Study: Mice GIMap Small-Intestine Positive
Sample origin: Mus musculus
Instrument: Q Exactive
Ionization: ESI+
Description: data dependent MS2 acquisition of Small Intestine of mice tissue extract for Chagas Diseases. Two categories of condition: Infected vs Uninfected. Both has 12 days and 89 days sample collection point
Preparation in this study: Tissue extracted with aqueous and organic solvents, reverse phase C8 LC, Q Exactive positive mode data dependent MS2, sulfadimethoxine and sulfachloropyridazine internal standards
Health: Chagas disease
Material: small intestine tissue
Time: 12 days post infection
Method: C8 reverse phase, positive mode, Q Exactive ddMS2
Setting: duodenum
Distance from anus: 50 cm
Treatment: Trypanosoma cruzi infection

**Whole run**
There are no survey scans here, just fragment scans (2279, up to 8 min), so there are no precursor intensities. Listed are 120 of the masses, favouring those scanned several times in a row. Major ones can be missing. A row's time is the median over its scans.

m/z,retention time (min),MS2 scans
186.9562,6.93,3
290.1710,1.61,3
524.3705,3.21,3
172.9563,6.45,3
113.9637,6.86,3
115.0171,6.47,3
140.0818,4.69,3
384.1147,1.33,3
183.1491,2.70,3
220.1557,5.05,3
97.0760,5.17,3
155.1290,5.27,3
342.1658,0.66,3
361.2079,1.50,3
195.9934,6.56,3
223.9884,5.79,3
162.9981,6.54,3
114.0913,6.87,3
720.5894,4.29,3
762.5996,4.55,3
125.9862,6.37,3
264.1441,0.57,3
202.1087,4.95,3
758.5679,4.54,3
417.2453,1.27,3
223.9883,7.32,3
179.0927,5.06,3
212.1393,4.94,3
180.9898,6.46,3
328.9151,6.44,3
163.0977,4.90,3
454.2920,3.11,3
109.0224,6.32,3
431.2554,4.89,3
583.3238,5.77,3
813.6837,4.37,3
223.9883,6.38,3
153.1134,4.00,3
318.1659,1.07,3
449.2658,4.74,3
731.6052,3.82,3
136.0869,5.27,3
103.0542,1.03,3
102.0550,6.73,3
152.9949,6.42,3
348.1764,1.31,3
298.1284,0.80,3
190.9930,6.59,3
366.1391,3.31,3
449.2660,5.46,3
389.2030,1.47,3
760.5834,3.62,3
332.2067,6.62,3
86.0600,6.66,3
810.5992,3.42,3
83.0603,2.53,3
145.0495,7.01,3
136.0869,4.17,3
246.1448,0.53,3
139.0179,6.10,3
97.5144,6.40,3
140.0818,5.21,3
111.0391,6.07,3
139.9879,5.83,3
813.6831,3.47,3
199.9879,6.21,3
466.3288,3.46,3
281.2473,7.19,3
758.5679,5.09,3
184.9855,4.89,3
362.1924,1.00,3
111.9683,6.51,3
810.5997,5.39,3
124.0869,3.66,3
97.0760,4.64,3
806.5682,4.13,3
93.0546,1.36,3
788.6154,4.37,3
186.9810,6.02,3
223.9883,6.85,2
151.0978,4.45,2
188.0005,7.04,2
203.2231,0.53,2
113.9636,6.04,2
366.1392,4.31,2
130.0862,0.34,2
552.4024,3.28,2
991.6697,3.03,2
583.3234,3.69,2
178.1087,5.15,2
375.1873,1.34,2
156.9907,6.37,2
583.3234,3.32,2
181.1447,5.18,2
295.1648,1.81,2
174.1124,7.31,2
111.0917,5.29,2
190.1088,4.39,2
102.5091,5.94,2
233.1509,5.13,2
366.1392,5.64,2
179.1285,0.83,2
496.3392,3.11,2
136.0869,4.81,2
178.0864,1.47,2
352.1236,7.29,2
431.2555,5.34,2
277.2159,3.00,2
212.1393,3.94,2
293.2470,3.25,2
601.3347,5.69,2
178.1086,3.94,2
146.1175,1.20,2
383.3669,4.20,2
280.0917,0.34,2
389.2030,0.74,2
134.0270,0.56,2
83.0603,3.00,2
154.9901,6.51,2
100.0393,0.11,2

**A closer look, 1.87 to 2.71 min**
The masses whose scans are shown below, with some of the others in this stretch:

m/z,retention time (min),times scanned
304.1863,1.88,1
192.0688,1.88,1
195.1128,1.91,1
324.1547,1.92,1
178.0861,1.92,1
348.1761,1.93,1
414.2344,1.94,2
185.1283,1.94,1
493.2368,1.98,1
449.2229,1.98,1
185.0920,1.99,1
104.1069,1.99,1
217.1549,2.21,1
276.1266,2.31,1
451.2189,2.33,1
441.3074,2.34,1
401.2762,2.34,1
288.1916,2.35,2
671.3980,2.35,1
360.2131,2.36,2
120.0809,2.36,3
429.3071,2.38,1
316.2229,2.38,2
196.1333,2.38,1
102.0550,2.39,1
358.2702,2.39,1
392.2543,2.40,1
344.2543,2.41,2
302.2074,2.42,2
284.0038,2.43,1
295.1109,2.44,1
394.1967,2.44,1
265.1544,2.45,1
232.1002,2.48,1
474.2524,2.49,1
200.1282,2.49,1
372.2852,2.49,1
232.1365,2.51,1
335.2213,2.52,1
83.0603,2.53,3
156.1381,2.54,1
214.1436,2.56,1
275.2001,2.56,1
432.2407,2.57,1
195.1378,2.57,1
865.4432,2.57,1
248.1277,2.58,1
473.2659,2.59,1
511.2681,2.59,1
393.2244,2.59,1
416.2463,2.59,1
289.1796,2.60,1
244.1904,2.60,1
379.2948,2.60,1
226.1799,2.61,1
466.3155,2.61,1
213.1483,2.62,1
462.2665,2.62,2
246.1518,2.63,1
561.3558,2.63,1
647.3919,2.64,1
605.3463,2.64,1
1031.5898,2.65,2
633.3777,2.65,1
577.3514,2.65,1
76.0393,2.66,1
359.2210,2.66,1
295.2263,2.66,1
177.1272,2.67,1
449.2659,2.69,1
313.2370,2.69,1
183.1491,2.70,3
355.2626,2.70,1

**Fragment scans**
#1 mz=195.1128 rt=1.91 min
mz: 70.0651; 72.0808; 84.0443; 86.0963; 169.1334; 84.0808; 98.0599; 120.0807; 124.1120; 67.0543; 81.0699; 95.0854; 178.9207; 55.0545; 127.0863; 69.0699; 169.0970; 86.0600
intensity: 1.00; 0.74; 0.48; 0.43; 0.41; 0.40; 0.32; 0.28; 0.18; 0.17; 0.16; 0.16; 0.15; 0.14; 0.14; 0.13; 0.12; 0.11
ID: Peaks explained: 86.0963 C5H12N+, 84.0443 C4H6NO+, 72.0808 C4H10N+, 70.0651 C4H8N+. Best ion formula, uncertain: C10H15N2O2+.

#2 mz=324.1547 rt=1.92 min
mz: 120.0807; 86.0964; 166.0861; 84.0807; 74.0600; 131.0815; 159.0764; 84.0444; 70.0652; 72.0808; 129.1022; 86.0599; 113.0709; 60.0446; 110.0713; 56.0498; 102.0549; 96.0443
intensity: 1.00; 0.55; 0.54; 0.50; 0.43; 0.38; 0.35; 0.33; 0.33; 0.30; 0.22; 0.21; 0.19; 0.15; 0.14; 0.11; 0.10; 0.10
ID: Likely Ala-Ser-Phe, CC(N)C(=O)NC(CO)C(=O)NC(Cc1ccccc1)C(=O)O or a close isomer (C15H21N3O5, [M+H]+).

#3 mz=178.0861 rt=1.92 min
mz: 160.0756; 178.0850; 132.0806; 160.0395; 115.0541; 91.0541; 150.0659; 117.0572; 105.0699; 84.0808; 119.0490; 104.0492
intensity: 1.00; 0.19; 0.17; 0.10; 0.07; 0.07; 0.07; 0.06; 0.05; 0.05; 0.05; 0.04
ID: Peaks explained: 160.0756 C10H10NO+, 132.0806 C9H10N+, 119.0490 C8H7O+, 115.0541 C9H7+, 105.0699 C8H9+, 91.0541 C7H7+. [M+H]+ of C10H11NO2, probably 5-Hydroxytryptophol, OCCc1c[nH]c2ccc(O)cc12.
Structure candidates for C10H11NO2 [M+H]+, most likely first: 85% 5-Hydroxytryptophol, OCCc1c[nH]c2ccc(O)cc12; 15% none of these

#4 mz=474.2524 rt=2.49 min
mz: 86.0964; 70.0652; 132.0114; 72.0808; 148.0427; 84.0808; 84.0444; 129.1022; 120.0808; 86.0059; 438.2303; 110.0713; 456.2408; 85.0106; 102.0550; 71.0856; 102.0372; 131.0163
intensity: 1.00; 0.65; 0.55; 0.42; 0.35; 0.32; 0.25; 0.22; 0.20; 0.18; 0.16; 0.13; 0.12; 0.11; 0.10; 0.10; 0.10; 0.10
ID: Assigned product ions: 86.0964 C5H12N+, 70.0652 C4H8N+. Composition C23H40NO7S+; not identified further.

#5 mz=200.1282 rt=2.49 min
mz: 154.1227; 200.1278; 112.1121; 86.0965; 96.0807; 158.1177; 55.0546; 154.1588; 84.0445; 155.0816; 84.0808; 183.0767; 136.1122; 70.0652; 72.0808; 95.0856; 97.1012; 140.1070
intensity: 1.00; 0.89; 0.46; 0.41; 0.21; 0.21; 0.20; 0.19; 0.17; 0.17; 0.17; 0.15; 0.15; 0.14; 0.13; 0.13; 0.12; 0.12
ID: Likely formula C10H17NO3 ([M+H]+, ion C10H18NO3+). Likely class: Carboxylic acids and derivatives.
Structure candidates for C10H17NO3 [M+H]+, most likely first: 45% 3-methyl-2-[[(Z)-4-oxopent-2-en-2-yl]amino]butanoic acid, CC(=O)C=C(C)NC(C(=O)O)C(C)C; 55% none of these

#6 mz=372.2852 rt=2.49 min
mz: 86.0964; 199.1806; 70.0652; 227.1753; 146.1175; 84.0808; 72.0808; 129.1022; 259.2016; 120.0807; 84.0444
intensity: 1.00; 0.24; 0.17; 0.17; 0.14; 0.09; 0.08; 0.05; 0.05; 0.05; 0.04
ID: Fragment formulas: 227.1753 C12H23N2O2+, 199.1806 C11H23N2O+, 146.1175 C7H16NO2+, 86.0964 C5H12N+, 84.0808 C5H10N+, 70.0652 C4H8N+. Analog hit: isoleucylisoleucyllysine | CCC(C)C(N)C(=O)NC(C(=O)NC(CCCCN)C(=O)O)C(C)CC | [M+H]+ | delta -0.9952 | +CH -N. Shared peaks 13, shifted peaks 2. That gives C19H37N3O4 ([M+H]+). The link is tentative.

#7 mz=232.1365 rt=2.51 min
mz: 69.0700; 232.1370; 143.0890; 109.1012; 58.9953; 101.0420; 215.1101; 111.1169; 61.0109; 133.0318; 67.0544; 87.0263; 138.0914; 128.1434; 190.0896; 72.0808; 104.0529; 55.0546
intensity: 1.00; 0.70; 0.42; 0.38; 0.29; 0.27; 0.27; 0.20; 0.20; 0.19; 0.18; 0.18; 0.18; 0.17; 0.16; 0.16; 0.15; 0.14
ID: Likely formula C11H21NO2S ([M+H]+, ion C11H22NO2S+).
Structure candidates for C11H21NO2S [M+H]+, most likely first: 29% 2-heptan-3-yl-1,3-thiazolidine-4-carboxylic acid, CCCCC(CC)C1NC(C(=O)O)CS1; 18% 2-heptyl-1,3-thiazolidine-4-carboxylic acid, CCCCCCCC1NC(C(=O)O)CS1; 3% CCCCCC(C)C1NC(C(=O)O)CS1 (in silico); 50% none of these

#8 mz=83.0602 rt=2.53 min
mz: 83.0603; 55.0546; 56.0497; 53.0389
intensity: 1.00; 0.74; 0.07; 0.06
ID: Likely formula C4H6N2 ([M+H]+, ion C4H7N2+).

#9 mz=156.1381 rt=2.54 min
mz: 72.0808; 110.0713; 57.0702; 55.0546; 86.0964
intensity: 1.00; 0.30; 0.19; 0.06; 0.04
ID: Likely formula C9H17NO ([M+H]+, ion C9H18NO+).
Structure candidates, most likely first: 5% Imagabalin, CCCC(C)CC(N)CC(=O)O as [M+H-H2O]+; 3% 3-methyl-N-(2-methylprop-2-enyl)butanamide, C=C(C)CNC(=O)CC(C)C as [M+H]+; 3% 1-pyrrolidin-1-ylpentan-1-one, CCCCC(=O)N1CCCC1 as [M+H]+; 89% none of these

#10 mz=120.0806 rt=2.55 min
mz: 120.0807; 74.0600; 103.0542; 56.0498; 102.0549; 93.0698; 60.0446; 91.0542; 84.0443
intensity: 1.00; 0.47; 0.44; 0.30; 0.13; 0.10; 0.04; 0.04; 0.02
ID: Composition C8H10N+; not identified further. May be an in-source fragment.

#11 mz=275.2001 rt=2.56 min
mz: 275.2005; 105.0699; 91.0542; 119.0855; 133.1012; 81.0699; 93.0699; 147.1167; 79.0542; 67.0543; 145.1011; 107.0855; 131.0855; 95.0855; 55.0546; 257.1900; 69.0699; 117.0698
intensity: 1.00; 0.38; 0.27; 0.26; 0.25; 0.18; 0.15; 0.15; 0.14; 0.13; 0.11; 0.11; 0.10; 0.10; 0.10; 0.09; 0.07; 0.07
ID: Composition C18H27O2+; not identified further. Likely class: Fatty Acyls.

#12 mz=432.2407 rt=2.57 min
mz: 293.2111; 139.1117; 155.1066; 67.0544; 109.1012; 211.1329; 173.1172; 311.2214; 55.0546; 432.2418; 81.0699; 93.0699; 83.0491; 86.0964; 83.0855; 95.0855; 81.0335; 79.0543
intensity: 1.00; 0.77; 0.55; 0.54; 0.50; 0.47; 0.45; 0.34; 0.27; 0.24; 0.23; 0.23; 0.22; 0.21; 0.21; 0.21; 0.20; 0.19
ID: Best ion formula, uncertain: C21H38NO6S+. This ion alone may not settle the call.

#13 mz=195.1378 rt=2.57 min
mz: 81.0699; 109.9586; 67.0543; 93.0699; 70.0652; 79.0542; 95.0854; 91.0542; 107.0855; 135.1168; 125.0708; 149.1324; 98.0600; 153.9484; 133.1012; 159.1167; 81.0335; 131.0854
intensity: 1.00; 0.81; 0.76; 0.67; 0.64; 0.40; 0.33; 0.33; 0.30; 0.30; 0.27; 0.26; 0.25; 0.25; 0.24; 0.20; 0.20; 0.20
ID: Mass differences fit 2 H2O to 159.1167, CH2O2 to 149.1324, C2H4O2 to 135.1168. Fragments with one fitting formula: 95.0854 C7H11+, 93.0699 C7H9+, 81.0699 C6H9+, 79.0542 C6H7+, 67.0543 C5H7+.

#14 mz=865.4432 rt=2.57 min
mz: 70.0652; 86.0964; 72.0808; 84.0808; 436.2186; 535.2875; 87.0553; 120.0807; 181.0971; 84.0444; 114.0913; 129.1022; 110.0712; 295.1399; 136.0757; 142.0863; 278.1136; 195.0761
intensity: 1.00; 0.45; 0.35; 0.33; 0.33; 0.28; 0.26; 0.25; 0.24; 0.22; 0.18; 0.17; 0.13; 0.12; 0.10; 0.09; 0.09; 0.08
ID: Fragments with one fitting formula: 87.0553 C3H7N2O+, 86.0964 C5H12N+, 84.0808 C5H10N+, 72.0808 C4H10N+, 70.0652 C4H8N+. Often a marker: 86.0964 (leucine or isoleucine immonium), 84.0808 (lysine or pipecolate immonium), 70.0652 (proline immonium); isomers are possible.

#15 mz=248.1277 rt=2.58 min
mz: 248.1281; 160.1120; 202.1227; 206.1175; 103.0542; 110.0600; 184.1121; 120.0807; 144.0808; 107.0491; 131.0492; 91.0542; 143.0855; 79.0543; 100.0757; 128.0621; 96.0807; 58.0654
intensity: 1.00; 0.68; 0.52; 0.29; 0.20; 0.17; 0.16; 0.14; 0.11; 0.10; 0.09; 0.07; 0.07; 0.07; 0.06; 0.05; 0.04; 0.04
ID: Fragments: 206.1175 C12H16NO2+, 202.1227 C13H16NO+, 160.1120 C11H14N+, 103.0542 C8H7+. Likely formula C14H17NO3 ([M+H]+, ion C14H18NO3+). Likely class: Carboxylic acids and derivatives.
Structure candidates for C14H17NO3 [M+H]+, most likely first: 44% 2-(4-oxopent-2-en-2-ylamino)-3-phenylpropanoic acid, CC(=O)C=C(C)NC(Cc1ccccc1)C(=O)O; 56% none of these

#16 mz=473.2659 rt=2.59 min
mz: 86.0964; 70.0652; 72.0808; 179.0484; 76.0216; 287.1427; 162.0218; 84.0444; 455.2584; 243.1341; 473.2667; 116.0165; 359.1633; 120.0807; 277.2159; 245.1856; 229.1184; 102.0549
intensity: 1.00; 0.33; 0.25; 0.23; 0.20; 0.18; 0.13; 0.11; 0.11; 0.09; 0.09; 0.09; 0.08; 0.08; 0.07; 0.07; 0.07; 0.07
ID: Candidate ion formulas, none certain: C23H41N2O6S+, score 0.28. Fragments with one fitting formula: 120.0807 C8H10N+, 86.0964 C5H12N+, 84.0444 C4H6NO+, 72.0808 C4H10N+, 70.0652 C4H8N+. Often a marker: 86.0964 (leucine or isoleucine immonium), 70.0652 (proline immonium); isomers are possible.

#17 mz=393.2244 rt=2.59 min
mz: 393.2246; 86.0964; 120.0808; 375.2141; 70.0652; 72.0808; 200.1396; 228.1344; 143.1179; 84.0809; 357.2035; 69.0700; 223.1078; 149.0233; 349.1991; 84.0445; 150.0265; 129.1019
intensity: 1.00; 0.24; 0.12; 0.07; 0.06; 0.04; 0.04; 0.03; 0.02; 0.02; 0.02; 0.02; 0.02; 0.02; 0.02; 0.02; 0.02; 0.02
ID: Fragment formulas: 375.2141 C18H27N6O3+, 120.0808 C8H10N+, 86.0964 C5H12N+, 70.0652 C4H8N+. Level 4: C18H28N6O4 | [M+H]+.

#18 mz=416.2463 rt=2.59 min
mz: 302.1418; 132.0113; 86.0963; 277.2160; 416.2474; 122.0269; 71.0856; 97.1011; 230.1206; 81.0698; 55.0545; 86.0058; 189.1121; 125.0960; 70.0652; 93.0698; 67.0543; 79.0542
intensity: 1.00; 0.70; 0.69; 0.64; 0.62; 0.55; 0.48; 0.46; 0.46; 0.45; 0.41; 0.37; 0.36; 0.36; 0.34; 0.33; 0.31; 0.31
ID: Assigned ions: 302.1418 C14H24NO4S+, 277.2160 C18H29O2+, 132.0113 C4H6NO2S+, 86.0963 C5H12N+. Best ion formula, uncertain: C21H38NO5S+.

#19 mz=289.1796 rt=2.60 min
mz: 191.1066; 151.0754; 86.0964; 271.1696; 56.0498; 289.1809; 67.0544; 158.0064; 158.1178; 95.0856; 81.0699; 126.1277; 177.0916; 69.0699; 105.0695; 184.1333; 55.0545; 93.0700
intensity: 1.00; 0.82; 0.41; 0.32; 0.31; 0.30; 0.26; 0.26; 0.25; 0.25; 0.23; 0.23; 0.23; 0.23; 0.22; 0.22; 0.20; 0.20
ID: Mass differences fit H2O to 271.1696. Fragments with one fitting formula: 95.0856 C7H11+, 86.0964 C5H12N+, 81.0699 C6H9+, 67.0544 C5H7+, 56.0498 C3H6N+. Often a marker: 86.0964 (leucine or isoleucine immonium); isomers are possible.

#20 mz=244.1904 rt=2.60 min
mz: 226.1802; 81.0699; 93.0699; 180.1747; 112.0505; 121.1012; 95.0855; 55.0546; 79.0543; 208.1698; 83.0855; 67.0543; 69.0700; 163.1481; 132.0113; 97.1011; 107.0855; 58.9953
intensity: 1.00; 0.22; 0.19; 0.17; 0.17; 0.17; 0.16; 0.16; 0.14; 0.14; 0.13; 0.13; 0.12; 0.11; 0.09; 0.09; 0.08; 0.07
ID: Assigned product ions: 226.1802 C13H24NO2+, 180.1747 C12H22N+, 121.1012 C9H13+, 95.0855 C7H11+, 93.0699 C7H9+, 81.0699 C6H9+. Likely formula C13H25NO3 ([M+H]+, ion C13H26NO3+).
Structure candidates for C13H25NO3 [M+H]+, most likely first: 21% 13-amino-13-oxotridecanoic acid, NC(=O)CCCCCCCCCCCC(=O)O (in silico); 79% none of these

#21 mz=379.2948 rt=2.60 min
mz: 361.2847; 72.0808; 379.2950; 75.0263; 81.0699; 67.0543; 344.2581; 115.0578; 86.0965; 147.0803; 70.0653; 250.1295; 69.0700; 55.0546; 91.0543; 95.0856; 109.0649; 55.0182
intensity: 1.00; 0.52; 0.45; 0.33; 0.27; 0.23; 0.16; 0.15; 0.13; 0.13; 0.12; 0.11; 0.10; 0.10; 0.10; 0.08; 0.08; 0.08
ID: Assigned ions: 361.2847 C22H37N2O2+, 72.0808 C4H10N+. Likely formula C22H38N2O3 ([M+H]+, ion C22H39N2O3+).

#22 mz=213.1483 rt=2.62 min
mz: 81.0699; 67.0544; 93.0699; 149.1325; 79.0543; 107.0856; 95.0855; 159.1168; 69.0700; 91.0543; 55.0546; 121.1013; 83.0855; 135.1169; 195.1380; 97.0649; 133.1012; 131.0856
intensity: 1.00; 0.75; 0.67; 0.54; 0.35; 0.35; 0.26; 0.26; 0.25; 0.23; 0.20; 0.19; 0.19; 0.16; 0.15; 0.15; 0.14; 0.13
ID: Composition C12H21O3+; not identified further.

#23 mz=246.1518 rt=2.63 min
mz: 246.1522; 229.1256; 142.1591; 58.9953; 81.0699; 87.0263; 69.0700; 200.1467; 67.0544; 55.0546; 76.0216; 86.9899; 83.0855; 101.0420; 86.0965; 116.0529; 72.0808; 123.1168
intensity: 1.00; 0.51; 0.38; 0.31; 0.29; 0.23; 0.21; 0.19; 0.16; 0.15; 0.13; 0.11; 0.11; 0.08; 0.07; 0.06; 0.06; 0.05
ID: [M+H]+ of C12H23NO2S; best candidate, uncertain: 2-octyl-1,3-thiazolidine-4-carboxylic acid, CCCCCCCCC1NC(C(=O)O)CS1.
Structure candidates for C12H23NO2S [M+H]+, most likely first: 70% 2-octyl-1,3-thiazolidine-4-carboxylic acid, CCCCCCCCC1NC(C(=O)O)CS1; 30% none of these

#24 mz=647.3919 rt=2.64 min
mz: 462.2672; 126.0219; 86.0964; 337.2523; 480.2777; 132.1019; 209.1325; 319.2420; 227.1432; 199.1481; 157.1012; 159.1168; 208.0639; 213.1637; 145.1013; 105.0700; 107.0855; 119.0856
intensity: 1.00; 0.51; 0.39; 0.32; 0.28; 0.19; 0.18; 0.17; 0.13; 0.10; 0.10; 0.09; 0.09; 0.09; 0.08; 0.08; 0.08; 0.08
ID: Fragments with one fitting formula: 159.1168 C12H15+, 157.1012 C12H13+, 145.1013 C11H13+, 132.1019 C6H14NO2+, 86.0964 C5H12N+. Often a marker: 86.0964 (leucine or isoleucine immonium); isomers are possible.

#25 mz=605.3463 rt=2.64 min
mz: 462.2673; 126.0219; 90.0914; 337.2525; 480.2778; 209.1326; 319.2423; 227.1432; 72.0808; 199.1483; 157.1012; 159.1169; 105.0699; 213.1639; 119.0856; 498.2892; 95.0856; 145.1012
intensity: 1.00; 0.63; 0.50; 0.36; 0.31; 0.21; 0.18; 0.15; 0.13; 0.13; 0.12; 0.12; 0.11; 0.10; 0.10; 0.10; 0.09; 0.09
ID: Peaks explained: 462.2673 C26H40NO4S+, 126.0219 C2H8NO3S+. Best ion formula, uncertain: C29H53N2O9S+.

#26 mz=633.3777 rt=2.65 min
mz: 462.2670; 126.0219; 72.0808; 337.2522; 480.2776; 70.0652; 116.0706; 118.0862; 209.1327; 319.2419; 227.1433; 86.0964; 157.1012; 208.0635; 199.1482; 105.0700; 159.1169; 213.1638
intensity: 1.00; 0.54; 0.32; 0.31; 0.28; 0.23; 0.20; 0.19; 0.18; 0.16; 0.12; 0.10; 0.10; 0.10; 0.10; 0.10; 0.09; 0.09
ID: Fragment formulas: 227.1433 C16H19O+, 126.0219 C2H8NO3S+, 118.0862 C5H12NO2+, 116.0706 C5H10NO2+, 72.0808 C4H10N+, 70.0652 C4H8N+. Best ion formula, uncertain: C31H57N2O9S+.

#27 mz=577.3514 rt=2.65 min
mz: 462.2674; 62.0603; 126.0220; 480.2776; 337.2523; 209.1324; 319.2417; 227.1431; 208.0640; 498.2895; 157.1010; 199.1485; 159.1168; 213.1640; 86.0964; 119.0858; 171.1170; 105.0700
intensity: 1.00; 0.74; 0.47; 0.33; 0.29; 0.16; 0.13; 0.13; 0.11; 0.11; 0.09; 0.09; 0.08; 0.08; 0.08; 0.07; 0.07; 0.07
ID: Best ion formula, uncertain: C28H53N2O8S+.
Structure candidates for C28H49NO8S [M+NH4]+, most likely first: 12% CC(CCC(=O)NCCS(=O)(=O)O)C1CCC2C3C(O)CC4CC(OCCO)CCC4(C)C3CC(O)C12C (in silico); 88% none of these

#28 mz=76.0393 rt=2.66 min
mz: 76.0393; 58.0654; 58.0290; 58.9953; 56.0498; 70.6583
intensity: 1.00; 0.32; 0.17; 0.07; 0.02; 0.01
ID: Likely formula C2H5NO2 ([M+H]+, ion C2H6NO2+).

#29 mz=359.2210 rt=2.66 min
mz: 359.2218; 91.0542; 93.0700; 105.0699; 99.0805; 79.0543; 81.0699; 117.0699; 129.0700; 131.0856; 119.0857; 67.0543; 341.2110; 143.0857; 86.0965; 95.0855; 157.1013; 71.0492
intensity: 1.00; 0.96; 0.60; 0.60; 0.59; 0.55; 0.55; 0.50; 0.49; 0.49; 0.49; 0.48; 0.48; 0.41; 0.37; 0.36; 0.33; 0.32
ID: Mass differences fit H2O to 341.2110. Fragments with one fitting formula: 105.0699 C8H9+, 99.0805 C6H11O+, 93.0700 C7H9+, 91.0542 C7H7+, 79.0543 C6H7+. Often a marker: 91.0542 (benzyl or tropylium); isomers are possible.

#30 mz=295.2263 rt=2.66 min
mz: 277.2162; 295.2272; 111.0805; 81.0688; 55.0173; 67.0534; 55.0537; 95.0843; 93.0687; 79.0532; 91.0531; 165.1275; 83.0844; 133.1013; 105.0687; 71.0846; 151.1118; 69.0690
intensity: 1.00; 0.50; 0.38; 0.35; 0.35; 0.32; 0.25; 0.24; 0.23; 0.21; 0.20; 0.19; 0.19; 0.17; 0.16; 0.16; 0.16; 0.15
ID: Composition C18H31O3+; not identified further. A better scan would help confirm this.

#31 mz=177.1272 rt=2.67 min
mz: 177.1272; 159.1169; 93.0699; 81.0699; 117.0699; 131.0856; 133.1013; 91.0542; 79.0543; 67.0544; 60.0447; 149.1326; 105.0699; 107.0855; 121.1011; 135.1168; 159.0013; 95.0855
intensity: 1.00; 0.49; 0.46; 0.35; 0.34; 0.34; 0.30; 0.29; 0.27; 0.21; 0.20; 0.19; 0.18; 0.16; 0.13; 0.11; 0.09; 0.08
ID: Composition C12H17O+; not identified further.

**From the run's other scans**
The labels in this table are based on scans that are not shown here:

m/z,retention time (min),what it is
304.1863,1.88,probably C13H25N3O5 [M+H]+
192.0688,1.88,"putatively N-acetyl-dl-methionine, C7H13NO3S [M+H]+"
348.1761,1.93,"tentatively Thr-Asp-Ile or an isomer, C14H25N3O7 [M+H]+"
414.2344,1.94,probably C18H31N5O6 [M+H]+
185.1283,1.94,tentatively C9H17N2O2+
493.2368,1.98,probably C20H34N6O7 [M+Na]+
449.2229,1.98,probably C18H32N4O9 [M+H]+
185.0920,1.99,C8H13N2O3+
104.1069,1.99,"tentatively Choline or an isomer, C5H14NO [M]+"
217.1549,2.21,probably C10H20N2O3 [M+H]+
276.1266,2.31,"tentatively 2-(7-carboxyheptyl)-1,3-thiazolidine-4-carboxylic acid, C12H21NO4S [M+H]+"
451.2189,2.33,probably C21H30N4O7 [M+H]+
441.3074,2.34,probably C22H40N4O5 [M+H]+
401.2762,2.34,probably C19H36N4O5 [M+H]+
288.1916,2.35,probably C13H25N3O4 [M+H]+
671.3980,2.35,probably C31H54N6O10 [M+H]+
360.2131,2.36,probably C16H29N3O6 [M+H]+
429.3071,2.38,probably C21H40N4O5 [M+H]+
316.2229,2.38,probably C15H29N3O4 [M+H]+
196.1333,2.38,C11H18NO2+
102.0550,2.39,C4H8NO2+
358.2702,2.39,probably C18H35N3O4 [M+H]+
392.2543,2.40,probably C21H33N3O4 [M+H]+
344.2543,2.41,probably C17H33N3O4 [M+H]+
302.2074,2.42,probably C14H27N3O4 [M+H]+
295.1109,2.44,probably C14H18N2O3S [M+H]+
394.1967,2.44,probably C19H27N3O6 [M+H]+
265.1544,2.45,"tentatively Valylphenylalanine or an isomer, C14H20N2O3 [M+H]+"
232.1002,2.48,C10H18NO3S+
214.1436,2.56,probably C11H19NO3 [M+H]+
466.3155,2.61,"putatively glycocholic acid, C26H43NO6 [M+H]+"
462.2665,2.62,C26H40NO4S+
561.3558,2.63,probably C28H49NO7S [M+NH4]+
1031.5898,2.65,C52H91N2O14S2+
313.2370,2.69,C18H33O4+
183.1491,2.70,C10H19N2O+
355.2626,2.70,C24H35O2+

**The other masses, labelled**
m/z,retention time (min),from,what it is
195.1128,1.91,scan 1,tentatively C10H15N2O2+
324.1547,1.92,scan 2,"likely Ala-Ser-Phe or an isomer, C15H21N3O5 [M+H]+"
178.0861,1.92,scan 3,"likely 5-Hydroxytryptophol, C10H11NO2 [M+H]+"
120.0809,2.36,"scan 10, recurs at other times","C8H10N+ (perhaps background, or a peak's tail)"
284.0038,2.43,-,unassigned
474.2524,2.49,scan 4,C23H40NO7S+
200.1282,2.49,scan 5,probably C10H17NO3 [M+H]+
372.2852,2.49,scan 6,probably C19H37N3O4 [M+H]+
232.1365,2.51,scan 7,probably C11H21NO2S [M+H]+
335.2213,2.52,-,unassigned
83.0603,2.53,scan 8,probably C4H6N2 [M+H]+
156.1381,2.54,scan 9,probably C9H17NO [M+H]+
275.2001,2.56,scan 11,C18H27O2+
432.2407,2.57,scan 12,tentatively C21H38NO6S+
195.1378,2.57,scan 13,unassigned
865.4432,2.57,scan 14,unassigned
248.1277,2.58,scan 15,probably C14H17NO3 [M+H]+
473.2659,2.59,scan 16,unassigned
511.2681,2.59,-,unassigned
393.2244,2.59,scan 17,probably C18H28N6O4 [M+H]+
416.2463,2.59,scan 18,tentatively C21H38NO5S+
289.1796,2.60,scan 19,unassigned
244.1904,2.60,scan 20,probably C13H25NO3 [M+H]+
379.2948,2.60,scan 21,probably C22H38N2O3 [M+H]+
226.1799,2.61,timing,probably [M+H-H2O]+ of the molecule that gives 244.1904 (C13H25NO3)
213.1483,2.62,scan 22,C12H21O3+
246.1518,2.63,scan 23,"tentatively 2-octyl-1,3-thiazolidine-4-carboxylic acid, C12H23NO2S [M+H]+"
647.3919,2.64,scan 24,unassigned
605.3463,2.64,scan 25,tentatively C29H53N2O9S+
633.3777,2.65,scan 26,tentatively C31H57N2O9S+
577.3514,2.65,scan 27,tentatively C28H53N2O8S+
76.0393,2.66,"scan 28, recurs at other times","probably C2H5NO2 [M+H]+ (perhaps background, or a peak's tail)"
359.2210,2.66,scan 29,unassigned
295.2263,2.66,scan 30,probably C18H31O3+
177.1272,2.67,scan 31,C12H17O+
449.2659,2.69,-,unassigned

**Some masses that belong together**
- At 2.60 min, 2 masses probably come from one molecule, C13H25NO3: 244.1904 [M+H]+ and 226.1799 [M+H-H2O]+.